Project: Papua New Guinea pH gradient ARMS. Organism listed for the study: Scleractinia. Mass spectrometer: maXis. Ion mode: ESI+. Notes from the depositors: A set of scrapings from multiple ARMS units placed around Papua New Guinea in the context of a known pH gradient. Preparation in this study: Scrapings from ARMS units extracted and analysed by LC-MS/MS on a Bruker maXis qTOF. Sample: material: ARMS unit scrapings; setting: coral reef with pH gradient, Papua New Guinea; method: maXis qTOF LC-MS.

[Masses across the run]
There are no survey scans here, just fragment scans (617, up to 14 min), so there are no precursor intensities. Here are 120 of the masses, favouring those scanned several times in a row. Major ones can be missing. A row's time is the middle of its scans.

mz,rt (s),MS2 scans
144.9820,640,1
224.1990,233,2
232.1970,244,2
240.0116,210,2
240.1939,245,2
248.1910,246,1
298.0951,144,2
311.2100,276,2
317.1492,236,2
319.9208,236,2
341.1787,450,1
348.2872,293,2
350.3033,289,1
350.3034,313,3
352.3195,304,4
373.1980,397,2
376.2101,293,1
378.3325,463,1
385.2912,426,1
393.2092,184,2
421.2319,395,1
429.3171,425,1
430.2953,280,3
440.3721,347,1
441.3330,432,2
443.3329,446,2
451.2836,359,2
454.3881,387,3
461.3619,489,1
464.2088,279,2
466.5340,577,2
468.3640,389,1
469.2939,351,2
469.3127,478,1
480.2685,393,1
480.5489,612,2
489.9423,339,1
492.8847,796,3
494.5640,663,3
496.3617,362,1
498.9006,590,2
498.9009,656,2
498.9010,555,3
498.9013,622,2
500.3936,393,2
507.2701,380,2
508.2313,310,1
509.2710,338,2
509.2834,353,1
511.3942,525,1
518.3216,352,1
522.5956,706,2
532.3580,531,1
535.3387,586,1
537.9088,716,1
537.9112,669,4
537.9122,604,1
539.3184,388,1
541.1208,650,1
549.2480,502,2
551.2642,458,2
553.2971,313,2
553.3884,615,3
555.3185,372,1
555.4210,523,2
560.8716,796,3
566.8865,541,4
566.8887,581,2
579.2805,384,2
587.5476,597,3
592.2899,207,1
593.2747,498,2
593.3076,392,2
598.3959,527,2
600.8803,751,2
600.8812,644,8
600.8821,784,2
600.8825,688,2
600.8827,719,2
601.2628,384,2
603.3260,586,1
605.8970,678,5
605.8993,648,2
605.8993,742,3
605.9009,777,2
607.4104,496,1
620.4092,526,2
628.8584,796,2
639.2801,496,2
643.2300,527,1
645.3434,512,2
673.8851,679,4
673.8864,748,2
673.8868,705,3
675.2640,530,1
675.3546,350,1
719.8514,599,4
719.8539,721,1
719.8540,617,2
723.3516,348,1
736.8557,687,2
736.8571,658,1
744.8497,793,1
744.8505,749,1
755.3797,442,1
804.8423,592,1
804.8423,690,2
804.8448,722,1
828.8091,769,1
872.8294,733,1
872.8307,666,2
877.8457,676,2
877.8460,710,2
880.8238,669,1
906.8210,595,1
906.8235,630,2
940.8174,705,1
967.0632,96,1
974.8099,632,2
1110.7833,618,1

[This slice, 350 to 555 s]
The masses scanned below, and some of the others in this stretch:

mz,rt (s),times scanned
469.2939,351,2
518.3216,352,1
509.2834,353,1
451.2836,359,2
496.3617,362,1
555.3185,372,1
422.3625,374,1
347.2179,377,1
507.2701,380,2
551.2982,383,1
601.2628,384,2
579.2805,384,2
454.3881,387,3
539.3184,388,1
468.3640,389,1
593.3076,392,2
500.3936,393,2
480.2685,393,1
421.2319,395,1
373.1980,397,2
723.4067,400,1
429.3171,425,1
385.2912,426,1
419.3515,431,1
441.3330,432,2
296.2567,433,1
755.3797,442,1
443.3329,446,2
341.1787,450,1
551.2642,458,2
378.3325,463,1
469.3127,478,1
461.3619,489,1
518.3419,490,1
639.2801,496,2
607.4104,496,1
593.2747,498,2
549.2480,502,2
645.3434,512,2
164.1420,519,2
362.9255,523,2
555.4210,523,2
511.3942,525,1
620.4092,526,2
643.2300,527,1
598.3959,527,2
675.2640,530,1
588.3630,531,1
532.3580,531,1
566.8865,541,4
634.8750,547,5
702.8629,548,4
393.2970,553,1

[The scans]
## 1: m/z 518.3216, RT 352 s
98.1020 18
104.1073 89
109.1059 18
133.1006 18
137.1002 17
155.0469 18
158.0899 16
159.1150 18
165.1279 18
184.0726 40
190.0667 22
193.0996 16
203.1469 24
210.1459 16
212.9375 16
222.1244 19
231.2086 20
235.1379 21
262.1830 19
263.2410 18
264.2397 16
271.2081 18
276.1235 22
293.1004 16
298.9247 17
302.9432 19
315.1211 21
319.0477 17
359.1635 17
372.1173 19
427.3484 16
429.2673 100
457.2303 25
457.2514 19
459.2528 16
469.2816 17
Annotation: Tentative composition C26H49NO7P+. This scan alone may not settle the call.
Assigned peaks:
- 459.2528 C23H40O7P+ (C3H9N lost)
- 359.1635 C17H28O6P+ (C9H21NO lost)
- 276.1235 C15H18NO4+
- 231.2086 C17H27+
- 222.1244 C9H21NO3P+
- 210.1459 C12H20NO2+
- 190.0667 C14H8N+
- 184.0726 C5H15NO4P+
- 165.1279 C11H17O+
- 159.1150 C12H15+
- 133.1006 C10H13+
- 104.1073 C5H14NO+

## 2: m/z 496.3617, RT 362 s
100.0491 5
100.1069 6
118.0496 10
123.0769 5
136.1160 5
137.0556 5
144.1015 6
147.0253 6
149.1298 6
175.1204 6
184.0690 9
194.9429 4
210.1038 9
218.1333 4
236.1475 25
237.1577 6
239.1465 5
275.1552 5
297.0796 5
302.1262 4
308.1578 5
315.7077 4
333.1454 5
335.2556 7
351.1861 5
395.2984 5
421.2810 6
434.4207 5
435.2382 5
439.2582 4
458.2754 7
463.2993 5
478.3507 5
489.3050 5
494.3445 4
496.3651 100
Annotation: Tentative composition C28H50NO6+. This scan alone may not settle the call.

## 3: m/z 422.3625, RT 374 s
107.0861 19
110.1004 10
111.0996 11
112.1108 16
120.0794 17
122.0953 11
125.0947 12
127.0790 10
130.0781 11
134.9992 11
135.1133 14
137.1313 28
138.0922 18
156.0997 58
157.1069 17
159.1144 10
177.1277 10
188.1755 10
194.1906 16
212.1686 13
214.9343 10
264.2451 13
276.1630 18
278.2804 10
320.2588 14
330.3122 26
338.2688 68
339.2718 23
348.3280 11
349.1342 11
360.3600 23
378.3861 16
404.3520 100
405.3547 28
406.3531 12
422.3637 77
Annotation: Tentative composition C26H48NO3+.
Assigned peaks:
- 422.3637 C26H48NO3+ (precursor)
- 404.3520 C26H46NO2+ (H2O lost)
- 360.3600 C25H46N+ (CH2O3 lost)
- 348.3280 C23H42NO+ (C3H6O2 lost)
- 338.2688 C20H36NO3+ (C6H12 lost)
- 320.2588 C20H34NO2+ (C6H14O lost)
- 278.2804 C19H36N+ (C7H12O3 lost)
- 194.1906 C13H24N+
- 177.1277 C12H17O+
- 156.0997 C8H14NO2+
- 138.0922 C8H12NO+
- 137.1313 C10H17+
- 125.0947 C8H13O+
- 122.0953 C8H12N+
- 120.0794 C8H10N+
- 112.1108 C7H14N+
- 107.0861 C8H11+

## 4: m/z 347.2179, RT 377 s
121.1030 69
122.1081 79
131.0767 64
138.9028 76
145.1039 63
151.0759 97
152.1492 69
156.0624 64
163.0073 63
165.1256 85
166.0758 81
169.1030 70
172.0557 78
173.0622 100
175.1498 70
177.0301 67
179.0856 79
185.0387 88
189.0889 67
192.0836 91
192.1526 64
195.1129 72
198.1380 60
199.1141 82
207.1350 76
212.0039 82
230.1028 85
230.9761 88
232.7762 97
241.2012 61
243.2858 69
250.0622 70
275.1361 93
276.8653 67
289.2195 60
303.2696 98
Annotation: Tentative composition C19H32NaO4+. Another ion of the same compound would help confirm this. Much of the strong signal is not assigned to this ion.

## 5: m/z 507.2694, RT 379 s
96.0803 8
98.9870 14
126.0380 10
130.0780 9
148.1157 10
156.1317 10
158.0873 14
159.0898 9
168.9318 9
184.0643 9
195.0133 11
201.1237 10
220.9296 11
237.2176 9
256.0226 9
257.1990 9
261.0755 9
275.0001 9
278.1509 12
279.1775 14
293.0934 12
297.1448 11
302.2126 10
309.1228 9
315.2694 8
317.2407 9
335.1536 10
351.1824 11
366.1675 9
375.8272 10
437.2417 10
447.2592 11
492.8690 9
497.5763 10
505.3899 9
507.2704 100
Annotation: Tentative composition C22H45NaO9P+. This scan alone may not settle the call.

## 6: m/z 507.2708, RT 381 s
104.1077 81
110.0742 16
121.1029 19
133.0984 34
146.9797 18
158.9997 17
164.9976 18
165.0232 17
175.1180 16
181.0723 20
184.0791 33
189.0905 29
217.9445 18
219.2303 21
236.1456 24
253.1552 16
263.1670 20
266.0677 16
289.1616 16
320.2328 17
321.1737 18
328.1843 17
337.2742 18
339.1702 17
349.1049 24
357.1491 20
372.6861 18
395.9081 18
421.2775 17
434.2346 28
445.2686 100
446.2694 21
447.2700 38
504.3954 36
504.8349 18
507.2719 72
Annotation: Tentative composition C22H45NaO9P+. This scan alone may not settle the call.

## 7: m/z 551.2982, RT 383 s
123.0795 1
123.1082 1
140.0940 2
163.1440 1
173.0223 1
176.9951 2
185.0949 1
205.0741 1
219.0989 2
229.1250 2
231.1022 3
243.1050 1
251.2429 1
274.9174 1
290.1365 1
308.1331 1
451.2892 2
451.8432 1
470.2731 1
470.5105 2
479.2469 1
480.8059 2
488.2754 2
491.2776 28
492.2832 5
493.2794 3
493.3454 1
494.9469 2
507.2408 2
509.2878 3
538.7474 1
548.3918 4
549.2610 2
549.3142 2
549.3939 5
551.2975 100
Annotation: Tentative composition C31H44NaO7+.
Assigned peaks:
- 551.2975 C31H44NaO7+ (precursor)
- 231.1022 C14H15O3+

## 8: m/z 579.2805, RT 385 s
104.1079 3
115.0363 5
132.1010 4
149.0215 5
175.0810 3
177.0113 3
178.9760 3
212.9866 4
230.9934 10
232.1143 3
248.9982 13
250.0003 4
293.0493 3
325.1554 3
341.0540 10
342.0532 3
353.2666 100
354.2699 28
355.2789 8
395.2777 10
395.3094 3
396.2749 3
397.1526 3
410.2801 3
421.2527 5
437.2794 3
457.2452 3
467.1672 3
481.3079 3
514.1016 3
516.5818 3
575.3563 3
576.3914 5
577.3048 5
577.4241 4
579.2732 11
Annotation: Likely the lipid SQMG 16:0 (C25H48O11S, [M+Na]+).
Assigned peaks:
- 579.2732 C25H48NaO11S+ (precursor)
- 355.2789 C19H40NaO4+
- 115.0363 C3H8NaO3+

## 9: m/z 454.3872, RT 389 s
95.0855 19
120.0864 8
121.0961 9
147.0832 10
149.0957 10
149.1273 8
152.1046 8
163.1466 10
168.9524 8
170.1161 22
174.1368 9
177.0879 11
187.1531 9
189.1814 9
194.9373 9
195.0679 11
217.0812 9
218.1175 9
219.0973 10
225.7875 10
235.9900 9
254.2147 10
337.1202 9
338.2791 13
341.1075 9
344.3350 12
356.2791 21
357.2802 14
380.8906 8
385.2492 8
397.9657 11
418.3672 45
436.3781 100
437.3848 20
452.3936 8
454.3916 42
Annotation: Tentative composition C27H52NO4+. This scan alone may not settle the call.
Assigned peaks:
- 454.3916 C27H52NO4+ (precursor)
- 436.3781 C27H50NO3+ (H2O lost)
- 418.3672 C27H48NO2+ (2 H2O lost)
- 356.2791 C20H38NO4+ (C7H14 lost)
- 170.1161 C9H16NO2+
- 163.1466 C12H19+
- 149.0957 C10H13O+
- 95.0855 C7H11+

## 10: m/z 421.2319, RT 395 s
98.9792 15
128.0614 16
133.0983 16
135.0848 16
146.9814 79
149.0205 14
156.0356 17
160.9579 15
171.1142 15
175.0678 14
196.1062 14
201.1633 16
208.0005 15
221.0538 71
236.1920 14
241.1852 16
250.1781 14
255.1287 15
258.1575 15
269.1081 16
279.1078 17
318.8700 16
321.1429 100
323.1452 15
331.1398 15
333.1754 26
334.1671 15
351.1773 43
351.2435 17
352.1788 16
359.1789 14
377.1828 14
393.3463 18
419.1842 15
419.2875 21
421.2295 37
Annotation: Tentatively Tri(butoxyethyl)phosphate, CCCCOCCOP(=O)(OCCOCCCC)OCCOCCCC (C18H39O7P, [M+Na]+).
Possible structures for C18H39O7P [M+Na]+ (probability):
- Tri(butoxyethyl)phosphate, CCCCOCCOP(=O)(OCCOCCCC)OCCOCCCC 0.67
- not listed 0.33
Assigned peaks:
- 421.2295 C18H39NaO7P+ (precursor)
- 333.1754 C14H31NaO5P+ (C4H8O2 lost)
- 321.1429 C12H27NaO6P+ (C6H12O lost)
- 221.0538 C6H15NaO5P+
- 201.1633 C15H21+
- 146.9814 C2H5NaO4P+

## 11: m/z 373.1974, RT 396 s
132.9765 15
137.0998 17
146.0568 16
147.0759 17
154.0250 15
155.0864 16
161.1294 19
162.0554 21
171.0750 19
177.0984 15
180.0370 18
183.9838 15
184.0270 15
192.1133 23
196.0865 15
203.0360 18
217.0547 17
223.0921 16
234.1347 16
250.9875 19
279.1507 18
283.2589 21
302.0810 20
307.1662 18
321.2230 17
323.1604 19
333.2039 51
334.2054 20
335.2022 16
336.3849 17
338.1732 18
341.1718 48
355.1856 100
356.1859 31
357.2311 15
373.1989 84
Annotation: Tentative composition C20H30NaO5+. This scan alone may not settle the call.

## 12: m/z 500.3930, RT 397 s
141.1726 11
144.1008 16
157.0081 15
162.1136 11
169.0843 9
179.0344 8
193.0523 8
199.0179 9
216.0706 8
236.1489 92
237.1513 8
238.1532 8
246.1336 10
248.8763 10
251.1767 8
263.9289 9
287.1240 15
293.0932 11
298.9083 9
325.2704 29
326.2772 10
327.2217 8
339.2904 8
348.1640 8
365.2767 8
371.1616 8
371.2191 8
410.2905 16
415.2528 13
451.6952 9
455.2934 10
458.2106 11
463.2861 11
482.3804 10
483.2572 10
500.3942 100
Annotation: Tentative composition C28H54NO6+.
Assigned peaks:
- 500.3942 C28H54NO6+ (precursor)
- 482.3804 C28H52NO5+ (H2O lost)
- 339.2904 C21H39O3+ (C7H15NO3 lost)
- 325.2704 C20H37O3+ (C8H17NO3 lost)
- 251.1767 C19H23+
- 246.1336 C11H20NO5+
- 236.1489 C10H22NO5+
- 179.0344 C9H7O4+
- 169.0843 C9H13O3+
- 162.1136 C7H16NO3+
- 144.1008 C7H14NO2+

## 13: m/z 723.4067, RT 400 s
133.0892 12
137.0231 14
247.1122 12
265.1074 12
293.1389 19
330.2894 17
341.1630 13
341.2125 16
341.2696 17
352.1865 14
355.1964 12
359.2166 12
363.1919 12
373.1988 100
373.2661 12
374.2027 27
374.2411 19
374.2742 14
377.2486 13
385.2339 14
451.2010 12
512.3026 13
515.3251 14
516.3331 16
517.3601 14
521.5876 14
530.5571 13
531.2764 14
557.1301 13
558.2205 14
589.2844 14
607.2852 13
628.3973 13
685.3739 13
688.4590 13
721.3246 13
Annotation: Tentative composition C40H60NaO10+. This scan alone may not settle the call.
Assigned peaks:
- 607.2852 C33H44NaO9+ (C7H16O lost)
- 531.2764 C31H40NaO6+ (C9H20O4 lost)
- 515.3251 C27H47O9+
- 373.2661 C22H38NaO3+
- 355.1964 C15H31O9+
- 341.2696 C20H37O4+
- 293.1389 C16H21O5+
- 265.1074 C14H17O5+
- 137.0231 C7H5O3+

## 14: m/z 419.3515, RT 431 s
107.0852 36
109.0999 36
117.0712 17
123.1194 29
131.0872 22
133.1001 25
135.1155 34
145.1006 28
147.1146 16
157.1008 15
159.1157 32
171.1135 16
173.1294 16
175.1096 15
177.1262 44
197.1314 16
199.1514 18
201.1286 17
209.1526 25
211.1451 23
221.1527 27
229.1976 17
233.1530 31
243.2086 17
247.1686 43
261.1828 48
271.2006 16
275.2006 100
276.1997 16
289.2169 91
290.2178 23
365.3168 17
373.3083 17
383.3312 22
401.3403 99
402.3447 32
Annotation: C27H47O3+; most likely C27H46O3 as [M+H]+. No structure assigned.
Possible structures for C27H46O3 [M+H]+ (probability):
- CC(C)CCCC(C)C1CCC2C3C(CCC12C)C1(C)CCC(O)CC1=CC3(O)O 0.04
- CC(C)CCCC(C)C1CCC2C3CC(=O)OC4CC(O)CCC4(C)C3CCC12C 0.03
- 4beta,7alpha-dihydroxycholesterol, CC(C)CCCC(C)C1CCC2C3C(O)C=C4C(O)C(O)CCC4(C)C3CCC12C 0.03
- not listed 0.90
Assigned peaks:
- 401.3403 C27H45O2+ (H2O lost)
- 383.3312 C27H43O+ (2 H2O lost)
- 373.3083 C25H41O2+ (C2H6O lost)
- 365.3168 C27H41+ (3 H2O lost)
- 289.2169 C19H29O2+ (C8H18O lost)
- 275.2006 C18H27O2+ (C9H20O lost)
- 261.1828 C17H25O2+ (C10H22O lost)
- 247.1686 C16H23O2+ (C11H24O lost)
- 243.2086 C18H27+ (C9H20O3 lost)
- 233.1530 C15H21O2+ (C12H26O lost)
- 221.1527 C14H21O2+ (C13H26O lost)
- 211.1451 C16H19+
- 209.1526 C13H21O2+
- 201.1286 C14H17O+
- 197.1314 C15H17+
- 177.1262 C12H17O+
- 175.1096 C12H15O+
- 159.1157 C12H15+
- 157.1008 C12H13+
- 147.1146 C11H15+
- 145.1006 C11H13+
- 135.1155 C10H15+
- 133.1001 C10H13+
- 117.0712 C9H9+
- 109.0999 C8H13+
- 107.0852 C8H11+

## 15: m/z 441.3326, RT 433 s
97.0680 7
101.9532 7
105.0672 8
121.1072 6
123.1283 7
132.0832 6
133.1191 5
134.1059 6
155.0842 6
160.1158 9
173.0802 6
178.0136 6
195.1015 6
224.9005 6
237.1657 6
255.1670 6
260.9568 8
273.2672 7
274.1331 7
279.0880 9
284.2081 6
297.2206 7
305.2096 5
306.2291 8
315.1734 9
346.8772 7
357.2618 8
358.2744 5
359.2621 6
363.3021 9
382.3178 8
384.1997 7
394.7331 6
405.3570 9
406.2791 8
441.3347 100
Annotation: Comes out with scan 14, and together they fit one molecule, C27H46O3, as [M+H]+ there and [M+Na]+ here. The ion is then C27H46NaO3+.

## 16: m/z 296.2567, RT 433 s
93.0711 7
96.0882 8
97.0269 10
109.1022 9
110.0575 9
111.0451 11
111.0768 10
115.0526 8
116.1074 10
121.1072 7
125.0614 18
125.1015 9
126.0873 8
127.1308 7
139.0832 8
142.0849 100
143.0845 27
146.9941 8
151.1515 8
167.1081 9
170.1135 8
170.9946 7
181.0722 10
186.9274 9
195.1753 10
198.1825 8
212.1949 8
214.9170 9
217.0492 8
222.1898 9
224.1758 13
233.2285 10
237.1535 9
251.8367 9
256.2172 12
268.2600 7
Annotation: Tentative composition C18H34NO2+. This scan alone may not settle the call.
Assigned peaks:
- 268.2600 C17H34NO+ (CO lost)
- 198.1825 C12H24NO+ (C6H10O lost)
- 195.1753 C13H23O+ (C5H11NO lost)
- 167.1081 C10H15O2+ (C8H19N lost)
- 143.0845 C11H11+
- 142.0849 C7H12NO2+ (C11H22 lost)
- 116.1074 C6H14NO+ (C12H20O lost)
- 115.0526 C9H7+
- 111.0451 C6H7O2+ (C12H27N lost)
- 109.1022 C8H13+ (C10H21NO2 lost)
- 97.0269 C5H5O2+ (C13H29N lost)
- 93.0711 C7H9+

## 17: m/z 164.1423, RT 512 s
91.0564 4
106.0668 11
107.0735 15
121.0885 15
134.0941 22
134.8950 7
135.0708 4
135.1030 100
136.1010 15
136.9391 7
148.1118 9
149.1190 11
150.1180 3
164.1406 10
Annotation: C11H18N+; most likely C11H17N as [M+H]+. No structure assigned.
Assigned peaks:
- 148.1118 C10H14N+ (CH4 lost)

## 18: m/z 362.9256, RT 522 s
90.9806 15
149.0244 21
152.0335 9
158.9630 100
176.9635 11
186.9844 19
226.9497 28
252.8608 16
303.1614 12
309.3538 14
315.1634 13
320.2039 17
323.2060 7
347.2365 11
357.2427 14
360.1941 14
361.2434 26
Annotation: Reads as salt cluster ion. This scan alone may not settle the call.

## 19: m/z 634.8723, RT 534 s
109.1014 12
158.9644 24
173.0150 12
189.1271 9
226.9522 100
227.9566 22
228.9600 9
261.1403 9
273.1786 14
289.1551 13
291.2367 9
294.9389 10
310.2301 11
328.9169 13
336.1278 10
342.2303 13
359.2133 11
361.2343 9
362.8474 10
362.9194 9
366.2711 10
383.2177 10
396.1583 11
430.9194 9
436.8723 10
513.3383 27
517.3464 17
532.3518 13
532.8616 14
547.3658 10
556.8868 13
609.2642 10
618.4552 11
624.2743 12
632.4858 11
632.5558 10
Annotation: Reads as salt cluster ion. This scan alone may not settle the call.

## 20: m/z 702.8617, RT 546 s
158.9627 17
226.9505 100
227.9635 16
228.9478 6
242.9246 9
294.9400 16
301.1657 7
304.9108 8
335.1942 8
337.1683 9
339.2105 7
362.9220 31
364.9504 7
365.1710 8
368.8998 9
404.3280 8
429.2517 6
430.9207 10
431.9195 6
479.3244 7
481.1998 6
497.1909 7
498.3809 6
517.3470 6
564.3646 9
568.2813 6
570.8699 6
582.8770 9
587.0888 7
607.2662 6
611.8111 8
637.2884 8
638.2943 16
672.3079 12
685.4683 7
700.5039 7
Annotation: Reads as salt cluster ion. This scan alone may not settle the call.

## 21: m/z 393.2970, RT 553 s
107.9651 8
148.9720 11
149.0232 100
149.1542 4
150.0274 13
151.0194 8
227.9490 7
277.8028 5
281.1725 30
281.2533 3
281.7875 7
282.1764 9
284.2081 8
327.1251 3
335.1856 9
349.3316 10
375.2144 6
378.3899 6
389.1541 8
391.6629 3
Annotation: Tentative composition C22H42NaO4+.

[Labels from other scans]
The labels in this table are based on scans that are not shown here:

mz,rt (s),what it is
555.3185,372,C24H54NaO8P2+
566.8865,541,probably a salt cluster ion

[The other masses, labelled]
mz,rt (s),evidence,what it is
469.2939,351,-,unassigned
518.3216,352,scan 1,tentatively C26H49NO7P+
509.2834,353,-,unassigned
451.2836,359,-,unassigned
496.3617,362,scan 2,tentatively C28H50NO6+
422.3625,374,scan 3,tentatively C26H48NO3+
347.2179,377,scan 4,tentatively C19H32NaO4+ (the spectrum may be mixed)
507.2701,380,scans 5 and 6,tentatively C22H45NaO9P+
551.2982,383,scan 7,tentatively C31H44NaO7+
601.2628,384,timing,probably [M+2Na-H]+ of the molecule that gives 579.2805 (likely SQMG 16:0)
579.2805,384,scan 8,"likely SQMG 16:0, C25H48O11S [M+Na]+"
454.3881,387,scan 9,tentatively C27H52NO4+
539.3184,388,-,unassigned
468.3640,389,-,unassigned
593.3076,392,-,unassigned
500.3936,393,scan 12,tentatively C28H54NO6+
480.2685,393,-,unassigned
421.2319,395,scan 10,"tentatively Tri(butoxyethyl)phosphate, C18H39O7P [M+Na]+, usually a lab contaminant"
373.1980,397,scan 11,tentatively C20H30NaO5+
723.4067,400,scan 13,tentatively C40H60NaO10+
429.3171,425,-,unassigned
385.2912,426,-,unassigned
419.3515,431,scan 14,probably C27H46O3 [M+H]+
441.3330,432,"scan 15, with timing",probably [M+Na]+ of the molecule that gives 419.3515 (C27H46O3)
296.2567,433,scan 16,tentatively C18H34NO2+
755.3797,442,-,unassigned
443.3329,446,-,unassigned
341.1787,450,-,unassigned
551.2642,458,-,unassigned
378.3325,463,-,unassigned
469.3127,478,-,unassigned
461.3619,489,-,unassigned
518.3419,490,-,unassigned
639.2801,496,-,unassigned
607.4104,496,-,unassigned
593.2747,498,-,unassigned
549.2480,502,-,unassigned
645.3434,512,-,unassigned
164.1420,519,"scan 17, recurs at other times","probably C11H17N [M+H]+ (perhaps background, or a peak's tail)"
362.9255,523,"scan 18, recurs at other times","probably a salt cluster ion (perhaps background, or a peak's tail)"
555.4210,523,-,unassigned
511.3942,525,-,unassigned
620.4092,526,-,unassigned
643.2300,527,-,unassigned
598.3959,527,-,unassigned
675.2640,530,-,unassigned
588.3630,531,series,"likely a PEG-type polymer or detergent, in a series 44.026 Da apart in neutral mass"
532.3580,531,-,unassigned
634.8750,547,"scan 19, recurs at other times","probably a salt cluster ion (perhaps background, or a peak's tail)"
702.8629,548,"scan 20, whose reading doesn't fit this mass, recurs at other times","unassigned (perhaps background, or a peak's tail)"
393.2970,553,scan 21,tentatively C22H42NaO4+

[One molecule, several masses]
- At 384 s, 2 masses probably come from one molecule, likely SQMG 16:0 (C25H48O11S): 579.2805 [M+Na]+ and 601.2628 [M+2Na-H]+.
- At 431 s, 2 masses probably come from one molecule, C27H46O3: 419.3515 [M+H]+ and 441.3330 [M+Na]+.